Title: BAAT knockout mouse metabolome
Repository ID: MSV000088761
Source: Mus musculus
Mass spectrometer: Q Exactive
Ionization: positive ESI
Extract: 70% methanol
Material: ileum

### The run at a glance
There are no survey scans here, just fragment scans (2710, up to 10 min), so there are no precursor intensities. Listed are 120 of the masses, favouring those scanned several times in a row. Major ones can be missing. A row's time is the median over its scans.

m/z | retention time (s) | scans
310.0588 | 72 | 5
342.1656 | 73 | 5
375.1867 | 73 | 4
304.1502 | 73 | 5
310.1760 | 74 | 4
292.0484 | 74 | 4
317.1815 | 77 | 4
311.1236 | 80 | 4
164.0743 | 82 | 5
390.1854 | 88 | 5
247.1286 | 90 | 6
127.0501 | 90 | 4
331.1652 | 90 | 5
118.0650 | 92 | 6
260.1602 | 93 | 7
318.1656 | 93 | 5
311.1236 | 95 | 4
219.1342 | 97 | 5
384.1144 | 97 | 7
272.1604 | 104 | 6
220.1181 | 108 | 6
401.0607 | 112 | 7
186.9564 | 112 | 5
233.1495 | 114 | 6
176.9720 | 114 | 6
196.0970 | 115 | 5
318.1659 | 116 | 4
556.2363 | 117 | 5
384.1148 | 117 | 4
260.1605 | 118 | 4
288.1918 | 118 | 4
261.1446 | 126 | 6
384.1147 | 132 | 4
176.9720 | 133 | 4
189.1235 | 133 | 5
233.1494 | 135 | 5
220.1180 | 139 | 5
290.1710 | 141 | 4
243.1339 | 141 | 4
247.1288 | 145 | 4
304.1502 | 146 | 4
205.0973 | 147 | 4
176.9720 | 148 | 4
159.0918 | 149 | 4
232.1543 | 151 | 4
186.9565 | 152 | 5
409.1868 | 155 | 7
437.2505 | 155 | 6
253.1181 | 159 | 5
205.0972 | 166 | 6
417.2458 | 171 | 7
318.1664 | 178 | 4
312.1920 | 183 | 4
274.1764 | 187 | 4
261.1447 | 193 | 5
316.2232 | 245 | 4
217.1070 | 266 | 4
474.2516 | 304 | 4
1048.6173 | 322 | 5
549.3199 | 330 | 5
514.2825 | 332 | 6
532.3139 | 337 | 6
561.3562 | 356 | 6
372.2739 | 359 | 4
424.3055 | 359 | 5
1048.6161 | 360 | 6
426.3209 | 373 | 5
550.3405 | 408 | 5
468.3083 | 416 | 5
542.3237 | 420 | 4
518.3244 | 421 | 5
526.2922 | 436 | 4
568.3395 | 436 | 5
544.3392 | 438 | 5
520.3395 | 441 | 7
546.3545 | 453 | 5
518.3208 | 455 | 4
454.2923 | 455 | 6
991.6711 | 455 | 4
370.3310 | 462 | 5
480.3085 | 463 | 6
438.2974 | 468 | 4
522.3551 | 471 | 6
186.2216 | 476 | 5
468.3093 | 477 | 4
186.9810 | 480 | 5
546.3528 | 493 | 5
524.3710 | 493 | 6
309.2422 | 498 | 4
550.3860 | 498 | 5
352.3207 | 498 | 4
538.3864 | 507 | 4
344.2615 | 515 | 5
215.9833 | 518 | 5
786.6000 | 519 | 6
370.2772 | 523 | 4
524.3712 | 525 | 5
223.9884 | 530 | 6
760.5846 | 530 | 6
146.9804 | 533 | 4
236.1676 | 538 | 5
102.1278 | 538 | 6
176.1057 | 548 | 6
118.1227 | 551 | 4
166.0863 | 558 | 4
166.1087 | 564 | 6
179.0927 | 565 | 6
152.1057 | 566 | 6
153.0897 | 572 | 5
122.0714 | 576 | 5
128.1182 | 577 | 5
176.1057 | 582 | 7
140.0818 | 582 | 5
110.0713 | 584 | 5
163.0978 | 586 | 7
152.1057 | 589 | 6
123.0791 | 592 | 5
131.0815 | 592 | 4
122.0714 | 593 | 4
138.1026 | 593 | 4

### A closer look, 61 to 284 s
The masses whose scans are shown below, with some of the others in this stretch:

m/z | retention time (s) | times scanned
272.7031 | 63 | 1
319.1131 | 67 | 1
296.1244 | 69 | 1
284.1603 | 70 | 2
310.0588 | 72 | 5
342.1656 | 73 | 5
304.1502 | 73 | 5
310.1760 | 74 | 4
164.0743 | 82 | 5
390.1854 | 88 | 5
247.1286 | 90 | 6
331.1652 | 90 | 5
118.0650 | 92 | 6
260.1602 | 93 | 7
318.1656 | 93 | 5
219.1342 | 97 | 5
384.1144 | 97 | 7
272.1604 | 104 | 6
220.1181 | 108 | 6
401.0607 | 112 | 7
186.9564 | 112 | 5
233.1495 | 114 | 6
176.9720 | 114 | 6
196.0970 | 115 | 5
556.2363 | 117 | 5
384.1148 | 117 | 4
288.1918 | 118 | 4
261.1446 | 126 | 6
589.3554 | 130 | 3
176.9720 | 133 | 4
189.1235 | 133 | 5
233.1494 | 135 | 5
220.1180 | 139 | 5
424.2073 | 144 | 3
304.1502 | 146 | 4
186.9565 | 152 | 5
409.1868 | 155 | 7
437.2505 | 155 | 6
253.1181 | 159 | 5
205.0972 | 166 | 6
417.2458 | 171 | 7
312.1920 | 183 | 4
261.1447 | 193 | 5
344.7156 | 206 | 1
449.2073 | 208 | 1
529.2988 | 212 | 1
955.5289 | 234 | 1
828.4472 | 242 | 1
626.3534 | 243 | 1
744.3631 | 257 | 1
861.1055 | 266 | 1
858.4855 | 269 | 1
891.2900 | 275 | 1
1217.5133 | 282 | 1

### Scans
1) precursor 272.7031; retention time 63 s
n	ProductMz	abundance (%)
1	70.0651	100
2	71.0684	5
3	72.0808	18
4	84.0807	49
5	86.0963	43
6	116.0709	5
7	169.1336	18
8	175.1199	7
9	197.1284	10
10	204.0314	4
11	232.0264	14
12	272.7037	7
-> Small ions: 72.0808 C4H10N+, 70.0651 C4H8N+. Often a marker: 70.0651 (proline immonium); isomers are possible.

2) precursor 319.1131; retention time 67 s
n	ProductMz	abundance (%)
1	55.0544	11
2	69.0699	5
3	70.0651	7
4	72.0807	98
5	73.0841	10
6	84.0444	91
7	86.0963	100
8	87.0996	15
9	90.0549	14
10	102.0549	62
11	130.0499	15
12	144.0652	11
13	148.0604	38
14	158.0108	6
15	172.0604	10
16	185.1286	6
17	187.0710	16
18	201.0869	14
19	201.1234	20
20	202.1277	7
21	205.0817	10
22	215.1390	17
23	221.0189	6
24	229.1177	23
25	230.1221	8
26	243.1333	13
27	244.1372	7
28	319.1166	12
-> [M+H]+ of C12H18N2O8; a weak lead is CC(=O)NC(CCC(=O)O)C(=O)NC(CCC(=O)O)C(=O)O or something close to it. A better scan would help confirm this. (p = 0.61).
Peak formulas, by exact mass:
  319.1166 C12H19N2O8+ precursor
  229.1177 C10H17N2O4+
  221.0189 C9H5N2O5+
  205.0817 C7H13N2O5+
  201.1234 C9H17N2O3+
  201.0869 C8H13N2O4+
  187.0710 C7H11N2O4+
  185.1286 C9H17N2O2+
  172.0604 C7H10NO4+
  148.0604 C5H10NO4+
  144.0652 C6H10NO3+
  130.0499 C5H8NO3+
  102.0549 C4H8NO2+
  90.0549 C3H8NO2+
  86.0963 C5H12N+
  84.0444 C4H6NO+
  72.0807 C4H10N+
  70.0651 C4H8N+
  69.0699 C5H9+
  55.0544 C4H7+

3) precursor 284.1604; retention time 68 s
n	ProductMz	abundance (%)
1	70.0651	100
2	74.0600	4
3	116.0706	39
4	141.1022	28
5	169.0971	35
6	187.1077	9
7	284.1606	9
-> Likely Pro-Ala-Pro, CC(NC(=O)C1CCCN1)C(=O)N1CCCC1C(=O)O or a close isomer (C13H21N3O4, [M+H]+). (p = 0.73).
Peak formulas, by exact mass:
  284.1606 C13H22N3O4+ precursor
  187.1077 C8H15N2O3+
  169.0971 C8H13N2O2+
  141.1022 C7H13N2O+
  116.0706 C5H10NO2+
  74.0600 C3H8NO+
  70.0651 C4H8N+

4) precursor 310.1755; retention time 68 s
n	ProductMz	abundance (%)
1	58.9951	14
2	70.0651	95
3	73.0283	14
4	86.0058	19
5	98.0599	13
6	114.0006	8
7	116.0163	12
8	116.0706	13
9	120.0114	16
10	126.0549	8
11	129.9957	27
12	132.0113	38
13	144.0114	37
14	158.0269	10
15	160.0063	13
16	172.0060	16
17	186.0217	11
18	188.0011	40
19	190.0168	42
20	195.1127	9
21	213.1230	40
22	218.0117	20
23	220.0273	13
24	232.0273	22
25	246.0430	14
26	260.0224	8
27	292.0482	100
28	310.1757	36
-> Ion formula C15H24N3O4+; adduct and structure open. Some main peaks are unassigned, so the spectrum may be mixed.

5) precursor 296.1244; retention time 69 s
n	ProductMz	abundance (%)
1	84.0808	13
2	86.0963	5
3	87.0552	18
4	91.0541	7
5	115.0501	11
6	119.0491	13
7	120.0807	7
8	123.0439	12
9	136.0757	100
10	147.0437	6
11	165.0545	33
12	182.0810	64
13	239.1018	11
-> [M+H]+ of C13H17N3O5; a weak lead is Gly-Gly-Tyr, NCC(=O)NCC(=O)NC(Cc1ccc(O)cc1)C(=O)O or something close to it. (p = 0.70).
Peak formulas, by exact mass:
  239.1018 C11H15N2O4+
  182.0810 C9H12NO3+
  165.0545 C9H9O3+
  147.0437 C9H7O2+
  136.0757 C8H10NO+
  123.0439 C7H7O2+
  120.0807 C8H10N+
  119.0491 C8H7O+
  115.0501 C4H7N2O2+
  91.0541 C7H7+
  87.0552 C3H7N2O+
  86.0963 C5H12N+
  84.0808 C5H10N+

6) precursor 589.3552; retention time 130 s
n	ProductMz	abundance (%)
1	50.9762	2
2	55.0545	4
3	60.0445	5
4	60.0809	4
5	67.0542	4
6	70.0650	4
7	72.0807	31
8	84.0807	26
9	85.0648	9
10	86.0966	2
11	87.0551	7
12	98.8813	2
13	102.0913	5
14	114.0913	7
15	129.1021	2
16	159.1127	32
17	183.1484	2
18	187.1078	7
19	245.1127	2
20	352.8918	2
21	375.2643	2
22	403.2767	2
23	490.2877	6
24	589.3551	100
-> Ion formula probably C26H49N6O9+. This ion alone may not settle the call. (p = 0.84).
Peak formulas, by exact mass:
  589.3551 C26H49N6O9+ precursor
  490.2877 C21H40N5O8+
  375.2643 C22H35N2O3+
  245.1127 C10H17N2O5+
  187.1078 C8H15N2O3+
  183.1484 C10H19N2O+
  159.1127 C7H15N2O2+
  129.1021 C6H13N2O+
  114.0913 C6H12NO+
  102.0913 C5H12NO+
  87.0551 C3H7N2O+
  86.0966 C5H12N+
  85.0648 C5H9O+
  84.0807 C5H10N+
  72.0807 C4H10N+
  70.0650 C4H8N+
  67.0542 C5H7+
  60.0809 C3H10N+
  60.0445 C2H6NO+
  55.0545 C4H7+

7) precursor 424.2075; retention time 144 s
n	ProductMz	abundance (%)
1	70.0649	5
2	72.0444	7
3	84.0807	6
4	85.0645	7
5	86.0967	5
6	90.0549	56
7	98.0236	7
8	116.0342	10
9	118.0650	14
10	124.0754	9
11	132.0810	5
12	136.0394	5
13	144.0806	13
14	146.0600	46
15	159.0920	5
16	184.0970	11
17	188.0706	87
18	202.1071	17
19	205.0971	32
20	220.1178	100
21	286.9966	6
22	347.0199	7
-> Ranked ion formulas (unconfirmed): C20H30N3O7+, score 0.50. Small ions: 159.0920 C10H11N2+, 144.0806 C10H10N+, 124.0754 C7H10NO+, 118.0650 C8H8N+, 116.0342 C4H6NO3+, 98.0236 C4H4NO2+, 90.0549 C3H8NO2+, 85.0645 C5H9O+, 84.0807 C5H10N+, 72.0444 C3H6NO+, 70.0649 C4H8N+.

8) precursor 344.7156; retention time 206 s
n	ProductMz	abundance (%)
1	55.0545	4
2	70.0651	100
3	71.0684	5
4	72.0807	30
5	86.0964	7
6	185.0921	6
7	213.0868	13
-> Small ions: 86.0964 C5H12N+, 72.0807 C4H10N+, 70.0651 C4H8N+. Often a marker: 70.0651 (proline immonium); isomers are possible.

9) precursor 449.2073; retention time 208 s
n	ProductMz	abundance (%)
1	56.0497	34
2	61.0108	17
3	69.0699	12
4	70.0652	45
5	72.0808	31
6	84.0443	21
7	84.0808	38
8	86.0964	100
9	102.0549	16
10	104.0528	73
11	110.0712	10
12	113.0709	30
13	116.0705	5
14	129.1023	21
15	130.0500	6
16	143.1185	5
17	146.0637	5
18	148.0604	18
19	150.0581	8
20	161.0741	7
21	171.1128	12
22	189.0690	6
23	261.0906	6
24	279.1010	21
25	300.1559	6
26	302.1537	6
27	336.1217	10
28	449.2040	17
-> Small ions: 171.1128 C8H15N2O2+, 148.0604 C5H10NO4+, 130.0500 C5H8NO3+, 129.1023 C6H13N2O+, 116.0705 C5H10NO2+, 113.0709 C5H9N2O+, 110.0712 C5H8N3+, 102.0549 C4H8NO2+, 86.0964 C5H12N+, 84.0808 C5H10N+, 84.0443 C4H6NO+, 72.0808 C4H10N+, 70.0652 C4H8N+, 69.0699 C5H9+, 56.0497 C3H6N+. Often a marker: 86.0964 (leucine or isoleucine immonium), 84.0808 (lysine or pipecolate immonium), 84.0443 (glutamate or glutamine fragment); isomers are possible.

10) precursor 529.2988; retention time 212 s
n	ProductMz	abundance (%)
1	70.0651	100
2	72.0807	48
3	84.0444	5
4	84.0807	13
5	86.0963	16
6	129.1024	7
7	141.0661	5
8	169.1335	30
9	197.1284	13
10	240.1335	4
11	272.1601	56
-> Small ions: 169.1335 C9H17N2O+, 129.1024 C6H13N2O+, 86.0963 C5H12N+, 84.0807 C5H10N+, 72.0807 C4H10N+, 70.0651 C4H8N+. Often a marker: 86.0963 (leucine or isoleucine immonium), 70.0651 (proline immonium); isomers are possible.

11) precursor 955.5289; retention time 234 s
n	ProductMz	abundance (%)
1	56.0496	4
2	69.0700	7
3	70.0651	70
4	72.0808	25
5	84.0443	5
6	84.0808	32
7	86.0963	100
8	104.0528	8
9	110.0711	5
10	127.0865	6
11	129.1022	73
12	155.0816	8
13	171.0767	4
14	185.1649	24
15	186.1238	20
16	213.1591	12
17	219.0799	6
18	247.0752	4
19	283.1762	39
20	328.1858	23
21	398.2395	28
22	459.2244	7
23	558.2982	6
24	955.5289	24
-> Small ions: 155.0816 C7H11N2O2+, 129.1022 C6H13N2O+, 127.0865 C6H11N2O+, 86.0963 C5H12N+, 84.0808 C5H10N+, 72.0808 C4H10N+, 70.0651 C4H8N+, 69.0700 C5H9+. Often a marker: 86.0963 (leucine or isoleucine immonium), 84.0808 (lysine or pipecolate immonium), 70.0651 (proline immonium); isomers are possible.

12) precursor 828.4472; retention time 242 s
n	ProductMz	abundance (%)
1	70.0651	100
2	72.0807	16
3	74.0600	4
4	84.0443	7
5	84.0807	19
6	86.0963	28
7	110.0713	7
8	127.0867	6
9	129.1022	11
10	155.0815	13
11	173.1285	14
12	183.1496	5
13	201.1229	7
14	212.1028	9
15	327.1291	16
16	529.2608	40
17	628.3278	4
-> Small ions: 173.1285 C8H17N2O2+, 155.0815 C7H11N2O2+, 129.1022 C6H13N2O+, 127.0867 C6H11N2O+, 110.0713 C5H8N3+, 86.0963 C5H12N+, 84.0807 C5H10N+, 84.0443 C4H6NO+, 72.0807 C4H10N+, 70.0651 C4H8N+. Often a marker: 86.0963 (leucine or isoleucine immonium), 84.0807 (lysine or pipecolate immonium), 70.0651 (proline immonium); isomers are possible.

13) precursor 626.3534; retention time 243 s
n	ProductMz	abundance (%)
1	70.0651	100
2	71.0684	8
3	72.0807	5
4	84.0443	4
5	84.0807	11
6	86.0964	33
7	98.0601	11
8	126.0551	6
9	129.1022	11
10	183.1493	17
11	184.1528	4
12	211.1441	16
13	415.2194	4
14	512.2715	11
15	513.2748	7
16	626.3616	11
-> Small ions: 129.1022 C6H13N2O+, 126.0551 C6H8NO2+, 98.0601 C5H8NO+, 86.0964 C5H12N+, 84.0807 C5H10N+, 72.0807 C4H10N+, 70.0651 C4H8N+. Often a marker: 86.0964 (leucine or isoleucine immonium), 70.0651 (proline immonium); isomers are possible.

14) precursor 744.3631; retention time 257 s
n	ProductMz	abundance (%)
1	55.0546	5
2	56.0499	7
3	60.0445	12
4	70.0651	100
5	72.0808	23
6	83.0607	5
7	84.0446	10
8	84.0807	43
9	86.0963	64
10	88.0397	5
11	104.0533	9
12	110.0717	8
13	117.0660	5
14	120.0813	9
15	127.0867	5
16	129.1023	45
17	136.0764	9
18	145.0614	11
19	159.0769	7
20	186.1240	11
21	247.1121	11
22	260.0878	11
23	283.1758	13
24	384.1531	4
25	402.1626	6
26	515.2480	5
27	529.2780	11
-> Ranked ion formulas (unconfirmed): C37H54N5O9S+, score 0.10. Small ions: 159.0769 C6H11N2O3+, 129.1023 C6H13N2O+, 127.0867 C6H11N2O+, 120.0813 C8H10N+, 117.0660 C4H9N2O2+, 88.0397 C3H6NO2+, 86.0963 C5H12N+, 84.0807 C5H10N+, 84.0446 C4H6NO+, 72.0808 C4H10N+, 70.0651 C4H8N+, 60.0445 C2H6NO+, 56.0499 C3H6N+, 55.0546 C4H7+. Often a marker: 86.0963 (leucine or isoleucine immonium), 84.0807 (lysine or pipecolate immonium), 70.0651 (proline immonium); isomers are possible.

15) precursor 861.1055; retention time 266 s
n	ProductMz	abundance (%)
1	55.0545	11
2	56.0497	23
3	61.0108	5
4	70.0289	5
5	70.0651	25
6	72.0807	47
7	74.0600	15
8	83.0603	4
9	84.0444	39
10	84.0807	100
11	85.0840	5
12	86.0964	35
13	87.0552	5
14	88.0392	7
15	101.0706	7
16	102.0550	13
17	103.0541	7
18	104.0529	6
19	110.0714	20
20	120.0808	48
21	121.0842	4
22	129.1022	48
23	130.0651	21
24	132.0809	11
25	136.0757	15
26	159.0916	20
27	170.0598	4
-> Small ions: 159.0916 C10H11N2+, 136.0757 C8H10NO+, 132.0809 C9H10N+, 130.0651 C9H8N+, 129.1022 C6H13N2O+, 120.0808 C8H10N+, 110.0714 C5H8N3+, 103.0541 C8H7+, 102.0550 C4H8NO2+, 101.0706 C4H9N2O+, 88.0392 C3H6NO2+, 87.0552 C3H7N2O+, 86.0964 C5H12N+, 84.0807 C5H10N+, 84.0444 C4H6NO+, 74.0600 C3H8NO+, 72.0807 C4H10N+, 70.0651 C4H8N+, 56.0497 C3H6N+, 55.0545 C4H7+. Often a marker: 159.0916 (tryptophan immonium), 136.0757 (tyrosine immonium), 130.0651 (indole methylene); isomers are possible.

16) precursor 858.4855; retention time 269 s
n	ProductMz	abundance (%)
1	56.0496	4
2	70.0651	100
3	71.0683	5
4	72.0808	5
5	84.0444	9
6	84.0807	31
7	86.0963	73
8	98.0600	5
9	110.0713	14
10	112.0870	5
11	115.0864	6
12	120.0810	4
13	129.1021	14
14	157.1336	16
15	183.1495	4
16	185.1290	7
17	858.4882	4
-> Small ions: 157.1336 C8H17N2O+, 129.1021 C6H13N2O+, 115.0864 C5H11N2O+, 112.0870 C5H10N3+, 110.0713 C5H8N3+, 86.0963 C5H12N+, 84.0807 C5H10N+, 84.0444 C4H6NO+, 72.0808 C4H10N+, 70.0651 C4H8N+. Often a marker: 86.0963 (leucine or isoleucine immonium), 84.0807 (lysine or pipecolate immonium), 70.0651 (proline immonium); isomers are possible.

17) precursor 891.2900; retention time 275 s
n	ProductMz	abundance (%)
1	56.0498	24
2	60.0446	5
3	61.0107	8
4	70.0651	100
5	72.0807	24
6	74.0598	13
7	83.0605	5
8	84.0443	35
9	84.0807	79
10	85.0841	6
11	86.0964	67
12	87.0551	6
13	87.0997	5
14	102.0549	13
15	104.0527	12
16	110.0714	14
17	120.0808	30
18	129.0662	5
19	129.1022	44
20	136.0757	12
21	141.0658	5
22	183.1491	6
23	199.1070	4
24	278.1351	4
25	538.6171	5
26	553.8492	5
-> Small ions: 136.0757 C8H10NO+, 129.1022 C6H13N2O+, 120.0808 C8H10N+, 110.0714 C5H8N3+, 102.0549 C4H8NO2+, 87.0551 C3H7N2O+, 86.0964 C5H12N+, 84.0807 C5H10N+, 84.0443 C4H6NO+, 74.0598 C3H8NO+, 72.0807 C4H10N+, 70.0651 C4H8N+, 56.0498 C3H6N+. Often a marker: 120.0808 (phenylalanine immonium), 86.0964 (leucine or isoleucine immonium), 84.0807 (lysine or pipecolate immonium); isomers are possible.

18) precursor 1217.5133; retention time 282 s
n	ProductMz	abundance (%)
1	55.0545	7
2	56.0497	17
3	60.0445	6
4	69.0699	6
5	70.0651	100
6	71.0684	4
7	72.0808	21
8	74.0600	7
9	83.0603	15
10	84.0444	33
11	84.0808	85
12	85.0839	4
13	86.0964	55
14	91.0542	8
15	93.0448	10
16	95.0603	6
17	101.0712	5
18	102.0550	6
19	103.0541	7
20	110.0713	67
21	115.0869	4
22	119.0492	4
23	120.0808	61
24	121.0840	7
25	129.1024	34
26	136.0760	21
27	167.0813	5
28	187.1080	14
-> Small ions: 167.0813 C8H11N2O2+, 136.0760 C8H10NO+, 129.1024 C6H13N2O+, 120.0808 C8H10N+, 110.0713 C5H8N3+, 103.0541 C8H7+, 102.0550 C4H8NO2+, 95.0603 C5H7N2+, 93.0448 C5H5N2+, 91.0542 C7H7+, 86.0964 C5H12N+, 84.0808 C5H10N+, 84.0444 C4H6NO+, 83.0603 C4H7N2+, 74.0600 C3H8NO+, 72.0808 C4H10N+, 70.0651 C4H8N+, 69.0699 C5H9+, 60.0445 C2H6NO+, 56.0497 C3H6N+, 55.0545 C4H7+. Often a marker: 136.0760 (tyrosine immonium), 120.0808 (phenylalanine immonium), 110.0713 (histidine immonium); isomers are possible.

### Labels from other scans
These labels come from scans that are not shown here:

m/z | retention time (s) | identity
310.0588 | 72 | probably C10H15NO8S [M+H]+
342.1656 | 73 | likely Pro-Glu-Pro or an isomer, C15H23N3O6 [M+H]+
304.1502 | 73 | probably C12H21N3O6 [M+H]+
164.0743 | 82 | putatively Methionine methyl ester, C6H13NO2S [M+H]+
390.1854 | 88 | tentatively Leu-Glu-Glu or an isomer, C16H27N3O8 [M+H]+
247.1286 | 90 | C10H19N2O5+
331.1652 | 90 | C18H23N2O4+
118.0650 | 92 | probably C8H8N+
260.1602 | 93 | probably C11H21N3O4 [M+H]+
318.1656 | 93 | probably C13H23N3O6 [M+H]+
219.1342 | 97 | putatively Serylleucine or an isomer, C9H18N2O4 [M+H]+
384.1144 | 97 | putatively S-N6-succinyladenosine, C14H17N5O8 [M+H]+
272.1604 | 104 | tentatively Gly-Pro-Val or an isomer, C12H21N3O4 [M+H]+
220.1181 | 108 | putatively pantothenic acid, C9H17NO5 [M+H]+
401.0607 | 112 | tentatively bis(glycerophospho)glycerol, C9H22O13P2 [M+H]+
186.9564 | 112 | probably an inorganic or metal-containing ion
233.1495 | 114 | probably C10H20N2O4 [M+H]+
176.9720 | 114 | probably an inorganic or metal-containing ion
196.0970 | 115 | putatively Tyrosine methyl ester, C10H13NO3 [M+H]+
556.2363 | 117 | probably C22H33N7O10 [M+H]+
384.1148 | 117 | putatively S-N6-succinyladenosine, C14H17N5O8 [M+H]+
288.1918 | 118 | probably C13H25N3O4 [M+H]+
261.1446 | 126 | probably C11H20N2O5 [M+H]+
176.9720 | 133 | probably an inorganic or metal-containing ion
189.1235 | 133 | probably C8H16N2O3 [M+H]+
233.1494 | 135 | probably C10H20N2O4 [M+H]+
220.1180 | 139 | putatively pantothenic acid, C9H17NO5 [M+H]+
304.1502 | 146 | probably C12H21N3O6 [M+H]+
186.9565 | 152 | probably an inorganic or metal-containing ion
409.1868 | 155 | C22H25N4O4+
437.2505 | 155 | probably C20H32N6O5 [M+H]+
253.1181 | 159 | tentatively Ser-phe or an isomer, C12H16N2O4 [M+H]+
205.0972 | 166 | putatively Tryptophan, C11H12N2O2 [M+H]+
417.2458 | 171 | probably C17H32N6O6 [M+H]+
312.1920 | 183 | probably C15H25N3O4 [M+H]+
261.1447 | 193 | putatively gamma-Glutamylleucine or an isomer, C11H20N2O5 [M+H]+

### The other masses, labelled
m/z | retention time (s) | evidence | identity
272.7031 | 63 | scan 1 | unknown
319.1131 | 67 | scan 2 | tentatively CC(=O)NC(CCC(=O)O)C(=O)NC(CCC(=O)O)C(=O)O or an isomer, C12H18N2O8 [M+H]+
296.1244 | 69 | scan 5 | tentatively Gly-Gly-Tyr or an isomer, C13H17N3O5 [M+H]+
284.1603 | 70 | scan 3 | likely Pro-Ala-Pro or an isomer, C13H21N3O4 [M+H]+
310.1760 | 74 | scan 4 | probably C15H24N3O4+ (the spectrum may be mixed)
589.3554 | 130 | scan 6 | tentatively C26H49N6O9+
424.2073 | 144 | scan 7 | unknown
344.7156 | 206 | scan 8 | unknown
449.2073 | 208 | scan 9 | unknown
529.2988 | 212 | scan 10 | unknown
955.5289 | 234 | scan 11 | unknown
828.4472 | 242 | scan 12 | unknown
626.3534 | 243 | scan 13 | unknown
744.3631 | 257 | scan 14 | unknown
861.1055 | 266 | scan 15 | unknown
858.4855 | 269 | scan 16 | unknown
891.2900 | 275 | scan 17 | unknown
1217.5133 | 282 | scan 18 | unknown